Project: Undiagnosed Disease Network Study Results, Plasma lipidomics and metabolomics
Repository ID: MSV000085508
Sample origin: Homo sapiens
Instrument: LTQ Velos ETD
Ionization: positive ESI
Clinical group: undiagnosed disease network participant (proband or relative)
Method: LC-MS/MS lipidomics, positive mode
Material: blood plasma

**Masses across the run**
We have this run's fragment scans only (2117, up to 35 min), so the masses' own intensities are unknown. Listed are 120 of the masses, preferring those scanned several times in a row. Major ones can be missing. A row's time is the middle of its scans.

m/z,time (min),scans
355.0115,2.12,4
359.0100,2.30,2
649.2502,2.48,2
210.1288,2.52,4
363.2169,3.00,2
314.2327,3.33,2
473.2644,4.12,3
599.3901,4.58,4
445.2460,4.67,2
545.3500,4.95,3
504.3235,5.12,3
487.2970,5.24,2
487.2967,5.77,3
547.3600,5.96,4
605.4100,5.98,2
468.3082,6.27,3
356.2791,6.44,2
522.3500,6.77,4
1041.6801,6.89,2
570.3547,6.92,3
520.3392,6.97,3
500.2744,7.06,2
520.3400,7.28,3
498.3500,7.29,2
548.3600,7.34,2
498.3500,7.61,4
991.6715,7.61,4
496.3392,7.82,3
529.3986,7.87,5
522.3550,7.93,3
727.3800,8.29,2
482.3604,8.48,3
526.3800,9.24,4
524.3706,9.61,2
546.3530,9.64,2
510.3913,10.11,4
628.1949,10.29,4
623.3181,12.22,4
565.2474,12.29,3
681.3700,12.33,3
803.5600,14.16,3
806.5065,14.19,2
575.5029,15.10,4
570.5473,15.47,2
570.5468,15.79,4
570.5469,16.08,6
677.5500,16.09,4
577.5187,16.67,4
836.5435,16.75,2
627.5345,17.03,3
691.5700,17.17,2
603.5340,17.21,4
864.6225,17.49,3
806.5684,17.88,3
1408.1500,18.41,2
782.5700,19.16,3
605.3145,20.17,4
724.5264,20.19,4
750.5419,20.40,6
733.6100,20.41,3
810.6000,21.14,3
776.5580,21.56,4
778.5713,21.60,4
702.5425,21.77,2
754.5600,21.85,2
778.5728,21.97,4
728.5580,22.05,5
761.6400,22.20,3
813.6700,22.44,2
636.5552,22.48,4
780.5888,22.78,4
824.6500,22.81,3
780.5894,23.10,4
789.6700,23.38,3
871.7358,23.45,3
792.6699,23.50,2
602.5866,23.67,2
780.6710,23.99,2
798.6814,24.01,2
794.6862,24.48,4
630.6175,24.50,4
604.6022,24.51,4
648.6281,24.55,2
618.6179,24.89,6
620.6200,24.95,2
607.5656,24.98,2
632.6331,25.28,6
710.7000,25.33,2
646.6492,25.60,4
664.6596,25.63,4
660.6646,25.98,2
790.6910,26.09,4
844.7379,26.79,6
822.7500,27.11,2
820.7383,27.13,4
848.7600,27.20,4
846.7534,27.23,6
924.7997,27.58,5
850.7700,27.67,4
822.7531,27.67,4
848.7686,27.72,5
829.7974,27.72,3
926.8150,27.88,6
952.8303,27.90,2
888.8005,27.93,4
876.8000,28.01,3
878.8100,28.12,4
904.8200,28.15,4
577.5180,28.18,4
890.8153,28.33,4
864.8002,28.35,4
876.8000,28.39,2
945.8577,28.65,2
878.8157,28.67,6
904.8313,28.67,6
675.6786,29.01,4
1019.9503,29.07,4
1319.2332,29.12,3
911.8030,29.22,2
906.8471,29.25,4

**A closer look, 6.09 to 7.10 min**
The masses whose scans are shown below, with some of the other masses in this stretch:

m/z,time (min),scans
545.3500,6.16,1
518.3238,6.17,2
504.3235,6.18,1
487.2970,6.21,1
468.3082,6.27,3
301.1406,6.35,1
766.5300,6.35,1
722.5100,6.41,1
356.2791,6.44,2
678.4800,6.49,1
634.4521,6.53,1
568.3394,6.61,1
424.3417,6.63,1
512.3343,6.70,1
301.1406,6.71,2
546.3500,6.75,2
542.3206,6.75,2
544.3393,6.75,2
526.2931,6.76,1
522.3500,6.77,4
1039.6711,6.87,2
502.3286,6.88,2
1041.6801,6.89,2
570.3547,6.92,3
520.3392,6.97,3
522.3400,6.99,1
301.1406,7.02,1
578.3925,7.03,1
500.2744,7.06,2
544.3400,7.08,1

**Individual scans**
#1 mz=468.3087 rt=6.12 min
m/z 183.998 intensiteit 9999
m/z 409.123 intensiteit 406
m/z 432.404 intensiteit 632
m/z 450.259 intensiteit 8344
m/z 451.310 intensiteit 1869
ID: Ion formula C22H47NO7P+; adduct and structure open. A better scan would help confirm this. Some main peaks are unassigned, so the spectrum may be mixed.

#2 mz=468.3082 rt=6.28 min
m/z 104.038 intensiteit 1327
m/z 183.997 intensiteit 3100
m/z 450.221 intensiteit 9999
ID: Ion formula C22H47NO7P+; adduct and structure open. A better scan would help confirm this. Some main peaks are unassigned, so the spectrum may be mixed.

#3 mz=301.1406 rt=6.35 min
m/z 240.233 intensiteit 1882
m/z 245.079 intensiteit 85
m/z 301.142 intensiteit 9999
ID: Ion formula C16H22NaO4+; adduct and structure open. This ion alone may not settle the call.

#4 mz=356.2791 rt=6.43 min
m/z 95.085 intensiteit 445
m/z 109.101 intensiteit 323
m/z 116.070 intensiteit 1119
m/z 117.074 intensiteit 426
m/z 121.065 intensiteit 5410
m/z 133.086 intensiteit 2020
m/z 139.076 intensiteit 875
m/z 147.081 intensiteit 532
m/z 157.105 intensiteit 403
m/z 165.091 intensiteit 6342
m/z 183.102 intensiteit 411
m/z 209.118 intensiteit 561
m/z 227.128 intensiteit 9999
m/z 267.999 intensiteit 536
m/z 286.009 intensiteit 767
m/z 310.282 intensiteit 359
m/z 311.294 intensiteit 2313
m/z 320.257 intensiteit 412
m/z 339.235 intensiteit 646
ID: Tentatively CC(C)(C)CC(C)(C)c1ccc(OCCOCCOCCO)cc1 (C20H34O4, [M+NH4]+). (p = 0.62).
Structure candidates for C20H34O4 [M+NH4]+, most likely first: CC(C)(C)CC(C)(C)c1ccc(OCCOCCOCCO)cc1 62%; CCCCCC(C)(C)c1ccc(OCCOCCOCCO)cc1 6%; something else 32%
Peaks: 95.085: C7H11+; 121.065: C8H9O+; 139.076: C8H11O2+; 147.081: C10H11O+; 165.091: C10H13O2+; 183.102: C10H15O3+ loss of C10H23NO; 227.128: C12H19O4+ loss of C8H19N; 320.257: C20H34NO2+ loss of 2 H2O

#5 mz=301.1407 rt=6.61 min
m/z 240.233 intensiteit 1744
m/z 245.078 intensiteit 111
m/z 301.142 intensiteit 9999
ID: Ion formula C16H22NaO4+; adduct and structure open. This ion alone may not settle the call.

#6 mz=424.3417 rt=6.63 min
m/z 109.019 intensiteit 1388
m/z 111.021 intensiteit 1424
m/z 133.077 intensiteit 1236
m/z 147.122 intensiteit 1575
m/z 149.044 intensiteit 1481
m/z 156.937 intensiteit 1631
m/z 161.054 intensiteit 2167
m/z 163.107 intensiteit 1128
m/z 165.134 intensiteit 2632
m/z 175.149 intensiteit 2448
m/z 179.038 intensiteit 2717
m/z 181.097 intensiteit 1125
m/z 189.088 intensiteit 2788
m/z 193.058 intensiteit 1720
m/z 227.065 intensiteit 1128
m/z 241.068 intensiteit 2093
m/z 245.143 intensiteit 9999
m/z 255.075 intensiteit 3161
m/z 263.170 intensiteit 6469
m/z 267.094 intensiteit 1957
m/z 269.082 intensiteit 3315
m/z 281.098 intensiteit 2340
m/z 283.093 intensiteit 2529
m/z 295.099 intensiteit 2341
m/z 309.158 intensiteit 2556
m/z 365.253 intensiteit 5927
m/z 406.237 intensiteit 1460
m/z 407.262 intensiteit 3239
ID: Ion formula probably C25H46NO4+. A better scan would help confirm this. Some main peaks are unassigned, so the spectrum may be mixed.

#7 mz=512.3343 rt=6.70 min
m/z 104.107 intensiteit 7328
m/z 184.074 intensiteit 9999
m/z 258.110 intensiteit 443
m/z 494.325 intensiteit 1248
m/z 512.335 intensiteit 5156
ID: A weak lead: LPC 16:0;O, C24H50NO8P, [M+H]+. (p = 0.99).
Peaks: 104.107: C5H14NO+; 184.074: C5H15NO4P+; 258.110: C8H21NO6P+; 494.325: C24H49NO7P+ loss of H2O; 512.335: C24H51NO8P+ precursor

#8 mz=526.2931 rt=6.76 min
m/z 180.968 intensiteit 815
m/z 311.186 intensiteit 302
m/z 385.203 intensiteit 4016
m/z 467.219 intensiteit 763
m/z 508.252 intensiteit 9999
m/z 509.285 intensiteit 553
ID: Ion formula probably C27H45NO7P+. A better scan would help confirm this. Some main peaks are unassigned, so the spectrum may be mixed.

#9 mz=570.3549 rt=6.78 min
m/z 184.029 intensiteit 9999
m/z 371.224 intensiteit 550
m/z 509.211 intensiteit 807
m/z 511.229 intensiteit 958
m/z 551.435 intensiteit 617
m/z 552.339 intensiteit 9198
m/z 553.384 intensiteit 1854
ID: Ion formula probably C30H53NO7P+. A better scan would help confirm this.

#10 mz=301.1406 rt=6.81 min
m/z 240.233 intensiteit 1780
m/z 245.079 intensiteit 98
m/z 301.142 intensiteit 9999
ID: Ion formula C16H22NaO4+; adduct and structure open. This ion alone may not settle the call.

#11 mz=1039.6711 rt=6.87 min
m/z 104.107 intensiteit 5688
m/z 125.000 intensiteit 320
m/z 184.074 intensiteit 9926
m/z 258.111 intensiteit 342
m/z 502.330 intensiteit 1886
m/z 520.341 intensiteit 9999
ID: Ion formula probably C52H101N2O14P2+. (p = 0.84). Class: Glycerophospholipids.
Peaks: 104.107: C5H14NO+; 184.074: C5H15NO4P+

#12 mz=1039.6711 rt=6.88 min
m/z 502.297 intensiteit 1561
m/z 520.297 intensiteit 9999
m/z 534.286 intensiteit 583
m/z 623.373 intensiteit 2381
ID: Ion formula probably C52H101N2O14P2+. A better scan would help confirm this. Some main peaks are unassigned, so the spectrum may be mixed.

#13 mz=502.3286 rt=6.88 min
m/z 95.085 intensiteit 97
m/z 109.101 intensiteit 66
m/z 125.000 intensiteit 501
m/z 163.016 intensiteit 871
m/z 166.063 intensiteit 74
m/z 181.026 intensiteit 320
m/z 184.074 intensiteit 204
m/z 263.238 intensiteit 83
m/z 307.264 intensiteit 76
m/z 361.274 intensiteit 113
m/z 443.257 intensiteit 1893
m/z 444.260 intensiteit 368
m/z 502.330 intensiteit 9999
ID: Probably LPC O-18:4, C26H48NO6P, as [M+H]+. (p = 0.87).
Peaks: 95.085: C7H11+; 125.000: C2H6O4P+; 163.016: C5H8O4P+; 181.026: C5H10O5P+; 184.074: C5H15NO4P+; 263.238: C18H31O+; 307.264: C20H35O2+ loss of C6H14NO4P; 361.274: C23H37O3+; 443.257: C23H40O6P+ loss of C3H9N; 502.330: C26H49NO6P+ precursor

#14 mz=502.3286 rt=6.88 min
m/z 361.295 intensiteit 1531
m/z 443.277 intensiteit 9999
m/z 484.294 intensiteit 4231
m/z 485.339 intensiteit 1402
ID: Ion formula probably C26H49NO6P+. A better scan would help confirm this.

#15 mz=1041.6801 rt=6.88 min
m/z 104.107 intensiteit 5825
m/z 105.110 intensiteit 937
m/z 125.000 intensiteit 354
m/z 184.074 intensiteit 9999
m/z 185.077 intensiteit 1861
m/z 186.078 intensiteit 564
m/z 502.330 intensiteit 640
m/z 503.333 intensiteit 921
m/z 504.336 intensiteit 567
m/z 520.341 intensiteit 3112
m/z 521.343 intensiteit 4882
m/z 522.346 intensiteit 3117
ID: Ion formula probably C52H101N2O14P2+. What was isolated is the M+2 isotope of that ion. (p = 0.72)

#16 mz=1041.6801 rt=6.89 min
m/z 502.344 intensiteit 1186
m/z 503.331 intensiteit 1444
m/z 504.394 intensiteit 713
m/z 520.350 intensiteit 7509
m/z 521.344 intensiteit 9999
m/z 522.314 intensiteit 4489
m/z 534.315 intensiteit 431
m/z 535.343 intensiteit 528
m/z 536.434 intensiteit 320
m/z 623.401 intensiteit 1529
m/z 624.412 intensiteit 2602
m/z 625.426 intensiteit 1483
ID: Ion formula probably C52H101N2O14P2+. What was isolated is the M+2 isotope of that ion.

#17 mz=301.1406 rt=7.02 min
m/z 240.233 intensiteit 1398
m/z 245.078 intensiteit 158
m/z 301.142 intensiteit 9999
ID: Ion formula C16H22NaO4+; adduct and structure open. This ion alone may not settle the call.

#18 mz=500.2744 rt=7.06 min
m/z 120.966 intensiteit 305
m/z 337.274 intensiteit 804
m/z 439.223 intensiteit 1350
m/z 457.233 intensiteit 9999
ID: A weak lead: LPE 18:2, C23H44NO7P, [M+Na]+. (p = 0.53).
Peaks: 337.274: C21H37O3+ loss of C2H7NNaO4P; 439.223: C21H37NaO6P+ loss of C2H7NO; 457.233: C21H39NaO7P+ loss of C2H5N

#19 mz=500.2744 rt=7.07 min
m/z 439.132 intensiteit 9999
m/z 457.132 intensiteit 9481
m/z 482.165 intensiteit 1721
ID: Ion formula C23H44NNaO7P+; adduct and structure open. A better scan would help confirm this. Some main peaks are unassigned, so the spectrum may be mixed.

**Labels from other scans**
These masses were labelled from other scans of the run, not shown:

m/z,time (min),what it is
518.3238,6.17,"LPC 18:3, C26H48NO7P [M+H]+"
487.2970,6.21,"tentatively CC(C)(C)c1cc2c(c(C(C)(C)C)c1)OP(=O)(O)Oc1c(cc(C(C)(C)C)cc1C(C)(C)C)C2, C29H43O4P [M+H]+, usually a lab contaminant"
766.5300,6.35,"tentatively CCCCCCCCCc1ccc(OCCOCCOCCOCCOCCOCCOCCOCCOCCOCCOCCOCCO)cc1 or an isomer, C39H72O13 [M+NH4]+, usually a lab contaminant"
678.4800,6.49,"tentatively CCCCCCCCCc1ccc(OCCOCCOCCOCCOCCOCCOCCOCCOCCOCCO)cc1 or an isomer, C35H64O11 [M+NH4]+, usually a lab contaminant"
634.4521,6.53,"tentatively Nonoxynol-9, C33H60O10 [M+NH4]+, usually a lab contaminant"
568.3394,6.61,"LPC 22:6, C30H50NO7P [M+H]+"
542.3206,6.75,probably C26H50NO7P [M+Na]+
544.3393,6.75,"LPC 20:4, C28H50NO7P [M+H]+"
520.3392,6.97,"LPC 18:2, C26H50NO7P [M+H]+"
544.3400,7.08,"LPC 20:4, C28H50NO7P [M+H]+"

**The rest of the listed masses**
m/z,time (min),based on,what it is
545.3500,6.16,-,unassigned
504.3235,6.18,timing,"probably [M+NH4]+ of the molecule that gives 487.2970 (C29H43O4P), usually a lab contaminant"
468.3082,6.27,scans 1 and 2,probably C22H47NO7P+ (the spectrum may be mixed)
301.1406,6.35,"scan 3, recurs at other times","probably C16H22NaO4+ (perhaps background, or a peak's tail)"
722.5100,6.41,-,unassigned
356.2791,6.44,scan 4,"tentatively CC(C)(C)CC(C)(C)c1ccc(OCCOCCOCCO)cc1, C20H34O4 [M+NH4]+, usually a lab contaminant"
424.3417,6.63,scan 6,tentatively C25H46NO4+ (the spectrum may be mixed)
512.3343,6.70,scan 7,"tentatively LPC 16:0;O, C24H50NO8P [M+H]+"
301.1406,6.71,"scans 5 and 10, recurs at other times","probably C16H22NaO4+ (perhaps background, or a peak's tail)"
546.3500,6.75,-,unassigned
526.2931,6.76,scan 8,tentatively C27H45NO7P+ (the spectrum may be mixed)
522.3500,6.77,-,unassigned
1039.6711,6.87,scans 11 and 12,tentatively C52H101N2O14P2+
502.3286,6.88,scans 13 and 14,"likely LPC O-18:4, C26H48NO6P [M+H]+"
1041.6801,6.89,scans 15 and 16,perhaps an isotope peak of C52H101N2O14P2+
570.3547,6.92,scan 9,tentatively C30H53NO7P+
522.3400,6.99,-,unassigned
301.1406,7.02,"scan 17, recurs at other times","probably C16H22NaO4+ (perhaps background, or a peak's tail)"
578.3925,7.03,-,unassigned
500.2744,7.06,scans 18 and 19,"tentatively LPE 18:2, C23H44NO7P [M+Na]+"

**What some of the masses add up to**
- At 6.21 min, 2 masses probably come from one molecule, tentatively CC(C)(C)c1cc2c(c(C(C)(C)C)c1)OP(=O)(O)Oc1c(cc(C(C)(C)C)cc1C(C)(C)C)C2 (C29H43O4P), usually a lab contaminant: 487.2970 [M+H]+ and 504.3235 [M+NH4]+.